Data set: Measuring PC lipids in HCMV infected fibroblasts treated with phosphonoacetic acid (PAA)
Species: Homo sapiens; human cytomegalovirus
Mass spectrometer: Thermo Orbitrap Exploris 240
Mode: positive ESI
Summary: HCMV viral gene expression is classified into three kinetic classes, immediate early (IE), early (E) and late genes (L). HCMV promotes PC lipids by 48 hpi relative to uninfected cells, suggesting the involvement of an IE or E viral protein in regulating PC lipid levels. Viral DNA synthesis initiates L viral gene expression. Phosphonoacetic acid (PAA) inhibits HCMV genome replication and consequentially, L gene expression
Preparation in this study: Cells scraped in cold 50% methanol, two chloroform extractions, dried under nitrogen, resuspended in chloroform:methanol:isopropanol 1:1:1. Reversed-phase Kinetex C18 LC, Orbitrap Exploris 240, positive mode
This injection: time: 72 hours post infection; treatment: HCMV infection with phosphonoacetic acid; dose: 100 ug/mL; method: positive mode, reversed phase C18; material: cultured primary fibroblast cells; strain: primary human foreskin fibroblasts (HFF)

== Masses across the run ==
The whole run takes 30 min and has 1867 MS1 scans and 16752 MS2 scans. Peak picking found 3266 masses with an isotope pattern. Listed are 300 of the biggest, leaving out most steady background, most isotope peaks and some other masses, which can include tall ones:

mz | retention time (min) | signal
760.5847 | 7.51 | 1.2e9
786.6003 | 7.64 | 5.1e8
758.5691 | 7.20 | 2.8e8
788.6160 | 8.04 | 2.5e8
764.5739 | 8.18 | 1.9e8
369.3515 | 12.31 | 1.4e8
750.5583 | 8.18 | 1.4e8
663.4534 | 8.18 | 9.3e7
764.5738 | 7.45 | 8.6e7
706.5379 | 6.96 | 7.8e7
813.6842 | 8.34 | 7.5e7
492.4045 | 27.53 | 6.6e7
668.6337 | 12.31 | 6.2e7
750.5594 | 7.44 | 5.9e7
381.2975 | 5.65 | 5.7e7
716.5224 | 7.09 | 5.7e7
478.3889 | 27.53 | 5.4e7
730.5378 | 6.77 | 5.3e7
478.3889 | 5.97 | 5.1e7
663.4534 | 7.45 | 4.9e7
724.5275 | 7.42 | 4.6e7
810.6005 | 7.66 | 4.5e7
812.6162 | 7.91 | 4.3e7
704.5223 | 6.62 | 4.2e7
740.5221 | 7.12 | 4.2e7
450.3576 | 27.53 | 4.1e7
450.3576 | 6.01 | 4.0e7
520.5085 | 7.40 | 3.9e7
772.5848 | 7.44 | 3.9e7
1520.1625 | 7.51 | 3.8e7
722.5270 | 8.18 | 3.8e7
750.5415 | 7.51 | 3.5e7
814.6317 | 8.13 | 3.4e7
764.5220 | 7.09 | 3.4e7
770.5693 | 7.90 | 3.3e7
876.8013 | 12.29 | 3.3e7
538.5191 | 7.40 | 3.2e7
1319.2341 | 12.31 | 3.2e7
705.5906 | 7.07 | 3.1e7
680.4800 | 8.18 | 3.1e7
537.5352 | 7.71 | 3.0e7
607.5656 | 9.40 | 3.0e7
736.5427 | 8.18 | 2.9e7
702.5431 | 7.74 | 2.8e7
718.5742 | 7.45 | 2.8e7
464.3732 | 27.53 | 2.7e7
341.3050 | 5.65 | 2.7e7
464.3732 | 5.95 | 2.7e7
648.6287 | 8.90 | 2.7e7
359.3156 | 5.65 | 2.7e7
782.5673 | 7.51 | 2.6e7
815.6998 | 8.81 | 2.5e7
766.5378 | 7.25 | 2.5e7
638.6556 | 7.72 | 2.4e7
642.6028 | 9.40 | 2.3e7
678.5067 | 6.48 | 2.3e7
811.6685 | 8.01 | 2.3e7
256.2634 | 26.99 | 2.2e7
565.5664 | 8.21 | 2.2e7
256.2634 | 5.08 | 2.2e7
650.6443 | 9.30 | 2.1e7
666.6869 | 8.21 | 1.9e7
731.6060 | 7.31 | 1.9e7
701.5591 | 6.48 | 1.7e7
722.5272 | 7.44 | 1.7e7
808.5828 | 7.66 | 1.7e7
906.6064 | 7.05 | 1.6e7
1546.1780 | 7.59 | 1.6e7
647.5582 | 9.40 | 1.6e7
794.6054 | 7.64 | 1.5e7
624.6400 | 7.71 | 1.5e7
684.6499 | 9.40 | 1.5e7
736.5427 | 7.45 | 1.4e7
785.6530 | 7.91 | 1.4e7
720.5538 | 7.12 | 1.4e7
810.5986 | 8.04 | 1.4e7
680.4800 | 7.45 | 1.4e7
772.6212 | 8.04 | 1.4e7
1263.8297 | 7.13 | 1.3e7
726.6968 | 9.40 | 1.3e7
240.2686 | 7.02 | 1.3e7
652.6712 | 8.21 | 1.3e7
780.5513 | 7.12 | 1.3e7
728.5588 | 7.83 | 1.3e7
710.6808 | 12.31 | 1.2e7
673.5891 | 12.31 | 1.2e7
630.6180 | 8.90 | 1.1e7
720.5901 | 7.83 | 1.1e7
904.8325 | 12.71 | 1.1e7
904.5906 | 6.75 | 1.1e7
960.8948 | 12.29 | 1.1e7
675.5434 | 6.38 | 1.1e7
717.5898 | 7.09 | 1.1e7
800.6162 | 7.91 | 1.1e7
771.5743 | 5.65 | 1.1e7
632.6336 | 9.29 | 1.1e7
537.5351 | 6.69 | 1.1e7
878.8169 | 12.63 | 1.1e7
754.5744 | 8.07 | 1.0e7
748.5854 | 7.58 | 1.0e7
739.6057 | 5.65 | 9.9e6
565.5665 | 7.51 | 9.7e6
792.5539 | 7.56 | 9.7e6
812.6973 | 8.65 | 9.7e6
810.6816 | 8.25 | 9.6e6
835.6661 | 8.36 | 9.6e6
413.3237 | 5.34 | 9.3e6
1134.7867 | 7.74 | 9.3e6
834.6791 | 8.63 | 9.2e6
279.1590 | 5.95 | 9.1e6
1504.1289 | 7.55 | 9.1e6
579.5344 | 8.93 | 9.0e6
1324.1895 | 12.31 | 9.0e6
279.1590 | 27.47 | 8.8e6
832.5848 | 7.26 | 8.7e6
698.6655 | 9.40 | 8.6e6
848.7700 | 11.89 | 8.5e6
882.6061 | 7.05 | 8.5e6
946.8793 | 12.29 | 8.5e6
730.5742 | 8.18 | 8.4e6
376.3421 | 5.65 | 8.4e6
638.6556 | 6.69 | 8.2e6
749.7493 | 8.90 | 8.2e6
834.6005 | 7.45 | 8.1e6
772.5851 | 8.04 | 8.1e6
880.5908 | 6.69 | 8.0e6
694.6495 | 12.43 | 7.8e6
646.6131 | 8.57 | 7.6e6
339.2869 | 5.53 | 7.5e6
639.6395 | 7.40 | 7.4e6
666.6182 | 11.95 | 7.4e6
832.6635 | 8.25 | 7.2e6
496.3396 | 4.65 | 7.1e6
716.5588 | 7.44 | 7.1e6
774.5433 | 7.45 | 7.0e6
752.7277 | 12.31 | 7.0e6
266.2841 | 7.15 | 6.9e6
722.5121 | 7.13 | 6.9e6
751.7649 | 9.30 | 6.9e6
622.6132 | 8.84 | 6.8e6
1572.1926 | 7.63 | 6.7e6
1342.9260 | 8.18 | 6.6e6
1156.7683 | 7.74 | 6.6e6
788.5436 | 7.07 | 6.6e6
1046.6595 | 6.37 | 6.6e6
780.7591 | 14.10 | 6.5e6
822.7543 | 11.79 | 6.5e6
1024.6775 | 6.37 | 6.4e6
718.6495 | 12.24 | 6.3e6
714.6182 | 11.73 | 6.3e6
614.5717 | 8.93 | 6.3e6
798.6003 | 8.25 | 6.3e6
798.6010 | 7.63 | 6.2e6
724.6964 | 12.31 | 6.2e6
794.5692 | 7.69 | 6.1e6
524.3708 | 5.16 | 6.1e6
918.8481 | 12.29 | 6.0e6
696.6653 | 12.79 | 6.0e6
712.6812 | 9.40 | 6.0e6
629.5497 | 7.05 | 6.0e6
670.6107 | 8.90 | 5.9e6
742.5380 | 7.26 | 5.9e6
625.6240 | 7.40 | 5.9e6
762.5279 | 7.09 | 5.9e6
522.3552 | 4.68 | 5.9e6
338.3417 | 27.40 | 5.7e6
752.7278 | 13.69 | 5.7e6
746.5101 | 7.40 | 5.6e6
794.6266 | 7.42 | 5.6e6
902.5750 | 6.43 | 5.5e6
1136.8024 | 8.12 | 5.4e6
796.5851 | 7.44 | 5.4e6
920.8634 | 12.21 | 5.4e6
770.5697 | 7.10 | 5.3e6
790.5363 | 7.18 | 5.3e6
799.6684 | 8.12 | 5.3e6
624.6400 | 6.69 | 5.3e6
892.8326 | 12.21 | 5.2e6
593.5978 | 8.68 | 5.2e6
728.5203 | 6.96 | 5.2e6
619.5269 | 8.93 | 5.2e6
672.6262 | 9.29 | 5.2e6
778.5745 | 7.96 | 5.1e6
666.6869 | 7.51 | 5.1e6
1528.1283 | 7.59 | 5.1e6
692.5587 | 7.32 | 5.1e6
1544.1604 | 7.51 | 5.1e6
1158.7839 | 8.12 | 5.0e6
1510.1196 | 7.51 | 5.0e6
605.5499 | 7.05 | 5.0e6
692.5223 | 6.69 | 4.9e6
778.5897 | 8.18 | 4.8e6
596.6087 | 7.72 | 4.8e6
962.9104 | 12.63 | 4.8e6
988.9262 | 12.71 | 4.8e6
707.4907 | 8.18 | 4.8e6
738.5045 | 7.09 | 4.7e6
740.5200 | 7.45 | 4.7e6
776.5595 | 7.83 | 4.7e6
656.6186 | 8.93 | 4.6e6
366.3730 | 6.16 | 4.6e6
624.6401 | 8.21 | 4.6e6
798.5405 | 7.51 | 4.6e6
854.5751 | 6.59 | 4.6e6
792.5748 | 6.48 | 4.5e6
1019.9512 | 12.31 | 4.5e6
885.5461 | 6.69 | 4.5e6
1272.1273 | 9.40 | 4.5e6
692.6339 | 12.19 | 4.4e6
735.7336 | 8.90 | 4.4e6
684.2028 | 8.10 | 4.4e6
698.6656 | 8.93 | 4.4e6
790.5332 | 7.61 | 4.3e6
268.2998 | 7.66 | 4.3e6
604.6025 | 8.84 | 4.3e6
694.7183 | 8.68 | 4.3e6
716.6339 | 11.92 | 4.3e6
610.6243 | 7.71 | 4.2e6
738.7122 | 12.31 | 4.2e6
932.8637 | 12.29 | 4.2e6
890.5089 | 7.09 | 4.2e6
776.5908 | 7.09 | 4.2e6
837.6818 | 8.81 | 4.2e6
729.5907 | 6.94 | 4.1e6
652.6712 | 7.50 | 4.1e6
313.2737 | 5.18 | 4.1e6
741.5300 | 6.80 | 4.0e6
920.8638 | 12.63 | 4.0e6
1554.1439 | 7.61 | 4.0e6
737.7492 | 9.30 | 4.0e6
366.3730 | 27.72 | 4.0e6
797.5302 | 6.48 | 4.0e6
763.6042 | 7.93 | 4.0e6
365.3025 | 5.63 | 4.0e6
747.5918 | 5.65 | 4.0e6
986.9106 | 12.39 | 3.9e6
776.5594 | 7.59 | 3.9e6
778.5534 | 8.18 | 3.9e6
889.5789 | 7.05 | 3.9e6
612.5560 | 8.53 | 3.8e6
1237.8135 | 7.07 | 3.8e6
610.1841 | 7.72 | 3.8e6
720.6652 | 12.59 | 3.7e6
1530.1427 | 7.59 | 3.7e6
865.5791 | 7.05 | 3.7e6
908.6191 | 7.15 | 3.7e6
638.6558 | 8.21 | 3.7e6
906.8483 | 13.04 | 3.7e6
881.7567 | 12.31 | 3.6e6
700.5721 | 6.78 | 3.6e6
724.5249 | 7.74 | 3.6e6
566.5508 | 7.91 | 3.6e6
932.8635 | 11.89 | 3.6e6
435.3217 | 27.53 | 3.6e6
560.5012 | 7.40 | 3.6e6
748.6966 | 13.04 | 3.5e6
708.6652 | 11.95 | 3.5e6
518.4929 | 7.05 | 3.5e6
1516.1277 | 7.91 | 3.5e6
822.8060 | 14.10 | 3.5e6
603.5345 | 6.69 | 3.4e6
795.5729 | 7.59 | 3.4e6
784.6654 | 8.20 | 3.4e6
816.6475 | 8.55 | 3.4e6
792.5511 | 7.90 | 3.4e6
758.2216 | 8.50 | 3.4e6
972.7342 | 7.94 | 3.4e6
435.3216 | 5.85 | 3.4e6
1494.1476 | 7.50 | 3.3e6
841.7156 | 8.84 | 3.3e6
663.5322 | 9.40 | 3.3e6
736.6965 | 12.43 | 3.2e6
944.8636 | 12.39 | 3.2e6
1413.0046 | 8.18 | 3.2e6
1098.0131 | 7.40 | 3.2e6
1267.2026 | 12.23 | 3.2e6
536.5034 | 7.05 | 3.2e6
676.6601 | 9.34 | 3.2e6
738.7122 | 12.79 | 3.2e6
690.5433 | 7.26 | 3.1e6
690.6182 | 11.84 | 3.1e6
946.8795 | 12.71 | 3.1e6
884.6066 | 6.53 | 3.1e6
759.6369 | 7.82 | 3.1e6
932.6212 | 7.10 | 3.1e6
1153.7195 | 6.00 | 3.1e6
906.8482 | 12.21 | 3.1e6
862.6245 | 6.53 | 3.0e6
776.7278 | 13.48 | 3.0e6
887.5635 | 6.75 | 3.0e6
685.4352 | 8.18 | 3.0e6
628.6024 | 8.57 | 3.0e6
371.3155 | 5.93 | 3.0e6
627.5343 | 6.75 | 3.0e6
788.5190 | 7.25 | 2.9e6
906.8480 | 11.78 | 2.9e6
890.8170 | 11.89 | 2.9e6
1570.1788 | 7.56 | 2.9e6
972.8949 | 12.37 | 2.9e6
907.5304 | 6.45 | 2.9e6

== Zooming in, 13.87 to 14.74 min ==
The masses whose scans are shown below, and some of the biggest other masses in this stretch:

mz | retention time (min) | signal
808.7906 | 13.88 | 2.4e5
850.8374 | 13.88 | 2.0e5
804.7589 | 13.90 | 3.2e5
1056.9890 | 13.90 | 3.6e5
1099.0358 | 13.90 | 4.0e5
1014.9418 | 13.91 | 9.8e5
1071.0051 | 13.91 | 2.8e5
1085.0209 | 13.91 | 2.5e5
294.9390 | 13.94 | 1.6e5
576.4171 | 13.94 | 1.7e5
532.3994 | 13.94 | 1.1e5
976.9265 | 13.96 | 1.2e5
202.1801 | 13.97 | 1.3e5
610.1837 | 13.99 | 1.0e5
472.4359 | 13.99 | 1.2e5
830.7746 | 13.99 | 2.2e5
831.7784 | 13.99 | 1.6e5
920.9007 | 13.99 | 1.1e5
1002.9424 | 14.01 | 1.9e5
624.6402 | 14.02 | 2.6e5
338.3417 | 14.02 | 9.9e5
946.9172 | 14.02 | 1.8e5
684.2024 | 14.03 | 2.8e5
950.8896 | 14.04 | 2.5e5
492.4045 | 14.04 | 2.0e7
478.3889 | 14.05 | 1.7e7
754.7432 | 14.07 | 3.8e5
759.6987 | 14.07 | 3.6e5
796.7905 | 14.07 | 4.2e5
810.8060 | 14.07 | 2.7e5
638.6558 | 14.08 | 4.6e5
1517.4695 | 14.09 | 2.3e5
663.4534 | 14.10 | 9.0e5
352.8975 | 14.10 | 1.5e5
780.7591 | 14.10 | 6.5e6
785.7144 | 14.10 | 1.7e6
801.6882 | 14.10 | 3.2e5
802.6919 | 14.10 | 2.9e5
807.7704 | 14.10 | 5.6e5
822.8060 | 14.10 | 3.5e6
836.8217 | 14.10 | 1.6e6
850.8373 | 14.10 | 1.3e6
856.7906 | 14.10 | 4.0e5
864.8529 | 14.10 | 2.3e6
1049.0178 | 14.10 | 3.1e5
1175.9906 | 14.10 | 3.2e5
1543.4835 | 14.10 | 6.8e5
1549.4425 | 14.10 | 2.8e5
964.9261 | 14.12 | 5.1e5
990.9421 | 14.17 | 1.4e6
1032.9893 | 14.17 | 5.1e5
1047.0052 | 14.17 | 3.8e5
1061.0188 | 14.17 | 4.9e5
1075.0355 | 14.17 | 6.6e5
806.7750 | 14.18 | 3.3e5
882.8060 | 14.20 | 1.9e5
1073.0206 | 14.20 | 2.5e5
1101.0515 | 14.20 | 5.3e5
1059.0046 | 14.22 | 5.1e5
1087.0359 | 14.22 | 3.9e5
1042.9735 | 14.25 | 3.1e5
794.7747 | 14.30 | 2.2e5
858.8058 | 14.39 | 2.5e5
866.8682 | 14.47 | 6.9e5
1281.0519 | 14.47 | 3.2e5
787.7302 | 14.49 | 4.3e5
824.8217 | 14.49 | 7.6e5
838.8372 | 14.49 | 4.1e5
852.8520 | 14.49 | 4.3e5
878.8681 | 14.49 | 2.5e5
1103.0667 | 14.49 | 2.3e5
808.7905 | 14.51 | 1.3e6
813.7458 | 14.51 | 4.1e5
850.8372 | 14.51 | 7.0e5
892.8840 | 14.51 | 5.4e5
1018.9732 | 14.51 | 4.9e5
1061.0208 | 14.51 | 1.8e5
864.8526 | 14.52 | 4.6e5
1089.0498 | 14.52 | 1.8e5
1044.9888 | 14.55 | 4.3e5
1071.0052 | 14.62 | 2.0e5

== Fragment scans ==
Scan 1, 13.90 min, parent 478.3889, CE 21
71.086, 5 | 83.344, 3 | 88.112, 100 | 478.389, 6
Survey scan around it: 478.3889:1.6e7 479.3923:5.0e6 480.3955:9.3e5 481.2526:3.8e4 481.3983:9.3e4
Ion formula probably C29H52NO4+. (p = 0.81).
Fragment ions:
  m/z 71.086 C5H11+
  m/z 88.112 C5H14N+
  m/z 478.389 C29H52NO4+ (precursor)

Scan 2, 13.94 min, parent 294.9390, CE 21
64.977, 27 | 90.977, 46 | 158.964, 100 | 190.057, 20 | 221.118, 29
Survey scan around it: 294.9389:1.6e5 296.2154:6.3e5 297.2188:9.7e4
Likely salt cluster ion. (p = 0.80)

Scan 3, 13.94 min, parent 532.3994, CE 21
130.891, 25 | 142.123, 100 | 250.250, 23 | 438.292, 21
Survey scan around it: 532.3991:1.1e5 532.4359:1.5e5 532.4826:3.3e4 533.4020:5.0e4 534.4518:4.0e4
Ion formula probably C32H54NO5+. This scan alone may not settle the call. (p = 0.82) The spectrum may be mixed.
Fragment ions:
  m/z 142.123 C8H16NO+

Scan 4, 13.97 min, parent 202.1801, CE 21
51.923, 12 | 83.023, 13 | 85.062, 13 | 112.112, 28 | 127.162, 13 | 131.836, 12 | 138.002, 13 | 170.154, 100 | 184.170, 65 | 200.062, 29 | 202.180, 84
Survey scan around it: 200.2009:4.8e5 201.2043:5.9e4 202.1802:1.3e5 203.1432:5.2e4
C11H24NO2+; most likely C11H23NO2 as [M+H]+. No structure assigned. This scan alone may not settle the call. (p = 0.83).
Candidates for C11H23NO2 [M+H]+, with the chance of each:
  11-aminoundecanoicacid, NCCCCCCCCCCC(=O)O 26%
  something else 74%
Fragment ions:
  m/z 112.112 C7H14N+ (loss of C4H10O2)
  m/z 170.154 C10H20NO+ (loss of CH4O)
  m/z 184.170 C11H22NO+ (loss of H2O)
  m/z 202.180 C11H24NO2+ (precursor)

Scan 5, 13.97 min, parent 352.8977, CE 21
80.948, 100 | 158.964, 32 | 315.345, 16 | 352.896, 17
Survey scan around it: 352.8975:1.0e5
Probably not a sample metabolite as such: salt cluster ion, C4O4ClF6Na4+. This scan alone may not settle the call. (p = 0.94)

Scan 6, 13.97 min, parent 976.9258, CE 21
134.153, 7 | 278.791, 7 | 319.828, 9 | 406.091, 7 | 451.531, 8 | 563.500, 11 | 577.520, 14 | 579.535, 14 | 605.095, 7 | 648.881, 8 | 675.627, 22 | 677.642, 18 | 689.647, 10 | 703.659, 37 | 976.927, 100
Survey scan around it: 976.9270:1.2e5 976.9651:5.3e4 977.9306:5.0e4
[M+NH4]+ of TG 59:1, C62H118O6 (rule-based lipid annotation). Only the total of carbons and double bonds is known.
Fragment ions:
  m/z 577.520 C37H69O4+
  m/z 579.535 C37H71O4+
  m/z 675.627 C44H83O4+
  m/z 703.659 C46H87O4+
  m/z 976.927 C62H122NO6+ (precursor)

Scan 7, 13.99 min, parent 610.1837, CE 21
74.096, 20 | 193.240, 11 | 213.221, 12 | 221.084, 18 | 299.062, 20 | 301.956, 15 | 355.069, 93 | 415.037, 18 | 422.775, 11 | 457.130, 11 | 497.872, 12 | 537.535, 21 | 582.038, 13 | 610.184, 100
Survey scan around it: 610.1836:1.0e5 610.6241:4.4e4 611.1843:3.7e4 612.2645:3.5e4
Likely siloxane background ion. This scan alone may not settle the call. (p = 0.93)

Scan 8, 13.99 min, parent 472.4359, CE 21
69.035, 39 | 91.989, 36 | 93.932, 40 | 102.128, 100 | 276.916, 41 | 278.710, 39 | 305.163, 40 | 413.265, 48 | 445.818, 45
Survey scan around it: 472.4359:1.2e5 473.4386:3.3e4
Ion formula probably C28H58NO4+. Much of the strong signal is not assigned to this ion.

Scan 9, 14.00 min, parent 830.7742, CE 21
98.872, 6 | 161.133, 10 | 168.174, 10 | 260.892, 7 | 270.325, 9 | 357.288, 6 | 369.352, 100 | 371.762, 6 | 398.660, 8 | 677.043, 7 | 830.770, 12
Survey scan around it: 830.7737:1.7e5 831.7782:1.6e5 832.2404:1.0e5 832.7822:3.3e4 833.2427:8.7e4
A weak lead: CE 30:4, C57H96O2, [M+NH4]+. This scan alone may not settle the call. (p = 0.65).
Fragment ions:
  m/z 161.133 C12H17+
  m/z 168.174 C11H22N+
  m/z 369.352 C27H45+
  m/z 830.770 C57H100NO2+ (precursor)

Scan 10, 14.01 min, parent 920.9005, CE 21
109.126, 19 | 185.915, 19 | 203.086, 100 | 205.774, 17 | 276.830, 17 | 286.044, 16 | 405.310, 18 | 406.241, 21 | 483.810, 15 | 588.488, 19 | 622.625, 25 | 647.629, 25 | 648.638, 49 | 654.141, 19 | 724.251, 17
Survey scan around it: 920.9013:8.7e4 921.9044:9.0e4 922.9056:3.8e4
Ion formula probably C59H118NO5+.

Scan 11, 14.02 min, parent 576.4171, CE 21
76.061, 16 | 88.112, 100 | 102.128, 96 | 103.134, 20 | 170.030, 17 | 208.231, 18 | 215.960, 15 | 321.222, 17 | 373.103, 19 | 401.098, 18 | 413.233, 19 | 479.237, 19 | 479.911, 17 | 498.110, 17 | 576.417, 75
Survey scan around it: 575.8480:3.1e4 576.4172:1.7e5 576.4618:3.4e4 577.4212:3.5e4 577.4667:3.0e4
Not annotated.

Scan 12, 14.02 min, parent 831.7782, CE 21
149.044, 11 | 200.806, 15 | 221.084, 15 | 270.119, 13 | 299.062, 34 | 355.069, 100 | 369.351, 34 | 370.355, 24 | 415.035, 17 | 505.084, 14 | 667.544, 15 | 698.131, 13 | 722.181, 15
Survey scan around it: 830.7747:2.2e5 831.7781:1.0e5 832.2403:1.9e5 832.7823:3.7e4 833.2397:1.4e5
Likely siloxane background ion. (p = 0.95) The spectrum may be mixed.

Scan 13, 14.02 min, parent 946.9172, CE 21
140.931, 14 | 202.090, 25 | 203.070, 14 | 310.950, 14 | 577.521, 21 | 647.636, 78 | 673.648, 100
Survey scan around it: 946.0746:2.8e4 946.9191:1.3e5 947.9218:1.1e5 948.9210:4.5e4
Ion formula probably C61H120NO5+.

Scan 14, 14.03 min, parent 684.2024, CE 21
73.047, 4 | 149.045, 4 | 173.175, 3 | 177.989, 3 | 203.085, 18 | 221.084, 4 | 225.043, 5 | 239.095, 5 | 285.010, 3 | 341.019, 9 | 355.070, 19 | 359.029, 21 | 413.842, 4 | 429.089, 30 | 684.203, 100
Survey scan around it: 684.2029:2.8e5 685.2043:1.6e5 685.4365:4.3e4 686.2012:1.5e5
Likely siloxane background ion. (p = 0.95)

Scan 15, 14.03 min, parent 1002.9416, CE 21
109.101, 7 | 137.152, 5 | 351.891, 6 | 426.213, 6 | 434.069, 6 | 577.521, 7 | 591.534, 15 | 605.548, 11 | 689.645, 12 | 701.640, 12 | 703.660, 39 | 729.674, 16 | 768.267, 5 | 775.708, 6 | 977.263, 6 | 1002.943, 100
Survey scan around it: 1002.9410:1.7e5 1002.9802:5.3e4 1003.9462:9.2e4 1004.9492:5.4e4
Level 3: TG 61:2 | C64H120O6 | [M+NH4]+. Only the total of carbons and double bonds is known.
Fragment ions:
  m/z 109.101 C8H13+
  m/z 591.534 C38H71O4+
  m/z 605.548 C39H73O4+
  m/z 689.645 C45H85O4+
  m/z 703.660 C46H87O4+
  m/z 729.674 C48H89O4+
  m/z 1002.943 C64H124NO6+ (precursor)

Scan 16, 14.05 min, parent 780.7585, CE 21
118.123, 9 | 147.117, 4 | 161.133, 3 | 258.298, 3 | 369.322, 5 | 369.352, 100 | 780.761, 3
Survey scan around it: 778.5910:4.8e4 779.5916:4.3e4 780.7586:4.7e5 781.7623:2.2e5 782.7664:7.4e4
Probably CE 26:1, C53H94O2, as [M+NH4]+. (p = 0.73).
Fragment ions:
  m/z 369.352 C27H45+
  m/z 780.761 C53H98NO2+ (precursor)

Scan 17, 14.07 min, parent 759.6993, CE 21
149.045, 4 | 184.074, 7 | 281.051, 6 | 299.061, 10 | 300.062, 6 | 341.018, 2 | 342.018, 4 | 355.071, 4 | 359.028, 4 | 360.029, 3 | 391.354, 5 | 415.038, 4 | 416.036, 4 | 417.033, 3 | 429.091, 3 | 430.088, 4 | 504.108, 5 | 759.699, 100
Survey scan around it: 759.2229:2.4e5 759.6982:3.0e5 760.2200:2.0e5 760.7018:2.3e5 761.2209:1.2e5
Unassigned. The spectrum may be mixed.

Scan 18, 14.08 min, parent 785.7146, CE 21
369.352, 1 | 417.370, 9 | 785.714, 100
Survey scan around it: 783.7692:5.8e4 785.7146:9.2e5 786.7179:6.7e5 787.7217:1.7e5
Elutes with scan 16, and together they fit one molecule, C53H94O2, as [M+NH4]+ there and [M+Na]+ here. Probably CE 26:1, C53H94O2, as [M+Na]+. (p = 0.74).
Fragment ions:
  m/z 369.352 C27H45+
  m/z 417.370 C26H50NaO2+
  m/z 785.714 C53H94NaO2+ (precursor)

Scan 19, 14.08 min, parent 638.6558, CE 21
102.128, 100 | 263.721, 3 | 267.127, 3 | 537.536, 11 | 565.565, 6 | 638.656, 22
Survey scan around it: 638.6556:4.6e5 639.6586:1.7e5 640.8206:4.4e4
Tentative formulas, best first: C40H84N3O2+ 0.32.

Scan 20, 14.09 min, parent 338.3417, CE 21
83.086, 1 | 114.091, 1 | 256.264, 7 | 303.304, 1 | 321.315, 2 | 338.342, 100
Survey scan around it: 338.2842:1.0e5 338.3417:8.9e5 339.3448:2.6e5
C22H44NO+; most likely C22H43NO as [M+H]+. No structure assigned. (p = 0.75).
Candidates for C22H43NO [M+H]+, with the chance of each:
  N-cyclohexylhexadecanamide, CCCCCCCCCCCCCCCC(=O)NC1CCCCC1 11%
  something else 89%
Fragment ions:
  m/z 83.086 C6H11+
  m/z 114.091 C6H12NO+
  m/z 256.264 C16H34NO+ (loss of C6H10)
  m/z 303.304 C22H39+ (loss of H2O + NH3)
  m/z 321.315 C22H41O+ (loss of NH3)
  m/z 338.342 C22H44NO+ (precursor)

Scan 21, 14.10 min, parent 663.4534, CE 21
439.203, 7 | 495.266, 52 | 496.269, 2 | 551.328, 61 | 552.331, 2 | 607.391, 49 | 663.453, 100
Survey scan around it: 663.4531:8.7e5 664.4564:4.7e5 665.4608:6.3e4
Likely Tris(2,4-di-tert-butylphenyl)phosphate, CC(C)(C)c1ccc(OP(=O)(Oc2ccc(C(C)(C)C)cc2C(C)(C)C)Oc2ccc(C(C)(C)C)cc2C(C)(C)C)c(C(C)(C)C)c1 (C42H63O4P, [M+H]+). (p = 0.81). Class: Organic phosphoric acids and derivatives.
Candidates for C42H63O4P [M+H]+, with the chance of each:
  Tris(2,4-di-tert-butylphenyl)phosphate, CC(C)(C)c1ccc(OP(=O)(Oc2ccc(C(C)(C)C)cc2C(C)(C)C)Oc2ccc(C(C)(C)C)cc2C(C)(C)C)c(C(C)(C)C)c1 81%
  something else 19%
Fragment ions:
  m/z 439.203 C26H32O4P+
  m/z 495.266 C30H40O4P+
  m/z 551.328 C34H48O4P+
  m/z 607.391 C38H56O4P+ (loss of C4H8)
  m/z 663.453 C42H64O4P+ (precursor)

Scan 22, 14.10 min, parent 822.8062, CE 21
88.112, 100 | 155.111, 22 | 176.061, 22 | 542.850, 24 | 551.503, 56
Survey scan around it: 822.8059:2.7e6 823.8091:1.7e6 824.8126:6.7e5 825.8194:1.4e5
Ion formula probably C56H104NO2+.

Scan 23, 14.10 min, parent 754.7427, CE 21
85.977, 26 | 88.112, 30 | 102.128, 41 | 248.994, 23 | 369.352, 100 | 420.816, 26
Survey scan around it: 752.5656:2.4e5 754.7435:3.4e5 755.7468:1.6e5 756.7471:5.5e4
Ion formula probably C51H96NO2+. (p = 0.81). Class: Steroids and steroid derivatives.
Fragment ions:
  m/z 369.352 C27H45+

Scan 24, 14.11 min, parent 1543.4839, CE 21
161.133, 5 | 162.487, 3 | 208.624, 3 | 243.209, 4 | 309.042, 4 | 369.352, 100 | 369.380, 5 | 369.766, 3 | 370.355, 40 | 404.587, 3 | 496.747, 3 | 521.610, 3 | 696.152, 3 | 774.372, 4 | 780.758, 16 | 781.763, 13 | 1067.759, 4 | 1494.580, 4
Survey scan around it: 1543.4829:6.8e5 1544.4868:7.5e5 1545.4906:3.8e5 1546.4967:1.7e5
Comes out with scan 16, and the two masses fit one molecule, C53H94O2, as [M+NH4]+ there and [2M+NH4]+ here. Probably CE 26:1, C53H94O2, as [2M+NH4]+. Another ion of the same compound would help confirm this. (p = 0.72).
Fragment ions:
  m/z 161.133 C12H17+
  m/z 369.352 C27H45+

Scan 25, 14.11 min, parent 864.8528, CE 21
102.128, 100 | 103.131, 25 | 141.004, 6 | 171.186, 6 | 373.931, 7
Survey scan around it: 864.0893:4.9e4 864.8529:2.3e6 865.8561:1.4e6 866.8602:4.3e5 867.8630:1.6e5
Unknown.

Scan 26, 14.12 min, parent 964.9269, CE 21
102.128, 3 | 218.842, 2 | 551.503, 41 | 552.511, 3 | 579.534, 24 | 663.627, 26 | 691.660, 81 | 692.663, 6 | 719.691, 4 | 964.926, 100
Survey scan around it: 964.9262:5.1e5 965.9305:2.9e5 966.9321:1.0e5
[M+NH4]+ of TG 58:0, C61H118O6 (rule-based lipid annotation).
Fragment ions:
  m/z 551.503 C35H67O4+
  m/z 579.534 C37H71O4+
  m/z 663.627 C43H83O4+
  m/z 691.660 C45H87O4+
  m/z 719.691 C47H91O4+
  m/z 964.926 C61H122NO6+ (precursor)

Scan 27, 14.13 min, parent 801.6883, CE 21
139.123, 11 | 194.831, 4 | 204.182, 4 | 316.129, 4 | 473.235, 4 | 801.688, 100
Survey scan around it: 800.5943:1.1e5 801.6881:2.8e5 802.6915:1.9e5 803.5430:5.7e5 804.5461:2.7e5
Elutes with scan 16, and together they fit one molecule, C53H94O2, as [M+NH4]+ there and [M+K]+ here. That would make the ion C53H94KO2+.

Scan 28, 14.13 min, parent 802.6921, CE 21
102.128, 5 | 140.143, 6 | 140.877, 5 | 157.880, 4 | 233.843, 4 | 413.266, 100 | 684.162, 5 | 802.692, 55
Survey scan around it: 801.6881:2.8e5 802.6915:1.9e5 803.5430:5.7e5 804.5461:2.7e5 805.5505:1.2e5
No annotation.

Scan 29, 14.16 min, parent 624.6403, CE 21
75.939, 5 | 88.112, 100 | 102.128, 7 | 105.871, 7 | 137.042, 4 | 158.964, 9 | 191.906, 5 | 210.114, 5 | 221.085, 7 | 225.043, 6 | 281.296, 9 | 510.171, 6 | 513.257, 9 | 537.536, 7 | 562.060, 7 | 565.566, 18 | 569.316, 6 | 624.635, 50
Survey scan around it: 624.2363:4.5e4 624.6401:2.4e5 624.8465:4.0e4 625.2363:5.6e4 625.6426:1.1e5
Mass differences fit C3H9N to 565.566. Tentative formulas, best first: C39H82N3O2+ 0.09.

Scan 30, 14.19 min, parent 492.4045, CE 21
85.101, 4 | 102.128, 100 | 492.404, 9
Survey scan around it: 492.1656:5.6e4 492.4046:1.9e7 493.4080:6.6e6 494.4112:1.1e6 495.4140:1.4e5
Ion formula probably C30H54NO4+. This scan alone may not settle the call. (p = 0.80).
Fragment ions:
  m/z 85.101 C6H13+
  m/z 492.404 C30H54NO4+ (precursor)

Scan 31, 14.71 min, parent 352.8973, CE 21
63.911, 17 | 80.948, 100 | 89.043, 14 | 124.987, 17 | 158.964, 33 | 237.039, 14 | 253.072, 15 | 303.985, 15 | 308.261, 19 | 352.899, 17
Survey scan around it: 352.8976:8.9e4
Likely inorganic or metal-containing ion. (p = 0.65)

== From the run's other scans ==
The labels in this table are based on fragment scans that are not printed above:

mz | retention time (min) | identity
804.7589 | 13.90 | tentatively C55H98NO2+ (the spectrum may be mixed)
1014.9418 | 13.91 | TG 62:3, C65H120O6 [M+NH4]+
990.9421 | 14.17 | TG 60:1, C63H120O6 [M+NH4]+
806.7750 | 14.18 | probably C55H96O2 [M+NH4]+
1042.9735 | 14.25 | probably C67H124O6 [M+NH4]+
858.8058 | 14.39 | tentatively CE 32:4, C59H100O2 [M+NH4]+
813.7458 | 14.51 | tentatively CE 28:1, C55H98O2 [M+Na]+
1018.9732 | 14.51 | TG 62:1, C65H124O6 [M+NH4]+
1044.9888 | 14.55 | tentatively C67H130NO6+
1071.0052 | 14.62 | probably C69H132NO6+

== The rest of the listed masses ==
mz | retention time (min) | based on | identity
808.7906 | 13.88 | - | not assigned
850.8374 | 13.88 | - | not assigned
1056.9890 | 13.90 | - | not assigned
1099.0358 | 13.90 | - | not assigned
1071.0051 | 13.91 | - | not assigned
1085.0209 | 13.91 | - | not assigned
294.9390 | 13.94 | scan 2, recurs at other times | probably a salt cluster ion (perhaps background, or a peak's tail)
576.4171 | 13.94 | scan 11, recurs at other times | not assigned (perhaps background, or a peak's tail)
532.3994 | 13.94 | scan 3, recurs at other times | tentatively C32H54NO5+ (the spectrum may be mixed) (perhaps background, or a peak's tail)
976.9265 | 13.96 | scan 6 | TG 59:1, C62H118O6 [M+NH4]+
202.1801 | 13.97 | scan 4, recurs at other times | probably C11H23NO2 [M+H]+ (perhaps background, or a peak's tail)
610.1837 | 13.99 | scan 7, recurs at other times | probably a siloxane background ion (perhaps background, or a peak's tail)
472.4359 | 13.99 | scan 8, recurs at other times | tentatively C28H58NO4+ (the spectrum may be mixed) (perhaps background, or a peak's tail)
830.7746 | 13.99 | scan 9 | tentatively CE 30:4, C57H96O2 [M+NH4]+
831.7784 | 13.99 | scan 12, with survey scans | probably an isotope peak of 830.7746
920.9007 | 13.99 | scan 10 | tentatively C59H118NO5+
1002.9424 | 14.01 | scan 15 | TG 61:2, C64H120O6 [M+NH4]+
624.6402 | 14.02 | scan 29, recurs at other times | not assigned (perhaps background, or a peak's tail)
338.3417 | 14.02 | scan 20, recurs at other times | probably C22H43NO [M+H]+ (perhaps background, or a peak's tail)
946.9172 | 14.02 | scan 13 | tentatively C61H120NO5+
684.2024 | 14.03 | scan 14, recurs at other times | probably a siloxane background ion (perhaps background, or a peak's tail)
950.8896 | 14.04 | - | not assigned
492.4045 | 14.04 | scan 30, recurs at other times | tentatively C30H54NO4+ (perhaps background, or a peak's tail)
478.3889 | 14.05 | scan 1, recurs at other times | tentatively C29H52NO4+ (perhaps background, or a peak's tail)
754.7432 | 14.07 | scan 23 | tentatively C51H96NO2+
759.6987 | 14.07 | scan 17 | not assigned
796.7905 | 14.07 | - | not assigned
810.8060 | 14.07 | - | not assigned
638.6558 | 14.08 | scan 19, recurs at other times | not assigned (perhaps background, or a peak's tail)
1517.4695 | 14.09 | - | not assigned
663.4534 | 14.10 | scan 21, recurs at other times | likely Tris(2,4-di-tert-butylphenyl)phosphate, C42H63O4P [M+H]+, usually a lab contaminant (perhaps background, or a peak's tail)
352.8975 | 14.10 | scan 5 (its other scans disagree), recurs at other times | probably a salt cluster ion (perhaps background, or a peak's tail)
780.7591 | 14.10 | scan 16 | likely CE 26:1, C53H94O2 [M+NH4]+
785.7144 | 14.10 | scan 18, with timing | probably [M+Na]+ of the molecule that gives 780.7591 (likely CE 26:1)
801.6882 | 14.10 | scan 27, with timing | probably [M+K]+ of the molecule that gives 780.7591 (likely CE 26:1)
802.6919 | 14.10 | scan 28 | not assigned
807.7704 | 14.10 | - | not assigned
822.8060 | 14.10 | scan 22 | tentatively C56H104NO2+
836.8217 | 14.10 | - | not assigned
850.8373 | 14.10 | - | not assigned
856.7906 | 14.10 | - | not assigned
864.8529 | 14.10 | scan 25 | not assigned
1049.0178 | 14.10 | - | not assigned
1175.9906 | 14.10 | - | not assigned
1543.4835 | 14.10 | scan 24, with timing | probably [2M+NH4]+ of the molecule that gives 780.7591 (likely CE 26:1)
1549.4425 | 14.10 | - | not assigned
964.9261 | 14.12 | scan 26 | TG 58:0, C61H118O6 [M+NH4]+
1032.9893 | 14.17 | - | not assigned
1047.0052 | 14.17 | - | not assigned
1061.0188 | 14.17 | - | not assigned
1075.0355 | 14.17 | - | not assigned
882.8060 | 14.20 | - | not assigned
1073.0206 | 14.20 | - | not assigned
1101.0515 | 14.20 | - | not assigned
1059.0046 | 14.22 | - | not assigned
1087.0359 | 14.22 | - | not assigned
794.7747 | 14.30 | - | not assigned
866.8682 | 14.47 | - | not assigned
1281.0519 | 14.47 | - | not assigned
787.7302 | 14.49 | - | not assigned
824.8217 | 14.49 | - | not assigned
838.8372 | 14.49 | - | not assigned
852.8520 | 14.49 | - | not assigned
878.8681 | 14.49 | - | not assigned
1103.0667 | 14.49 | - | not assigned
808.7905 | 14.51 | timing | probably [M+NH4]+ of the molecule that gives 813.7458 (tentatively CE 28:1)
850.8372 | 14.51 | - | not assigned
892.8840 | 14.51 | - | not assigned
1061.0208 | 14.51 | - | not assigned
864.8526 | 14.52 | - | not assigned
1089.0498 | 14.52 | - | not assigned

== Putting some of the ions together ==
- At 14.10 min, 4 masses probably come from one molecule, likely CE 26:1 (C53H94O2): 780.7591 [M+NH4]+, 785.7144 [M+Na]+, 801.6882 [M+K]+ and 1543.4835 [2M+NH4]+.
- At 14.51 min, 2 masses probably come from one molecule, tentatively CE 28:1 (C55H98O2): 813.7458 [M+Na]+ and 808.7905 [M+NH4]+.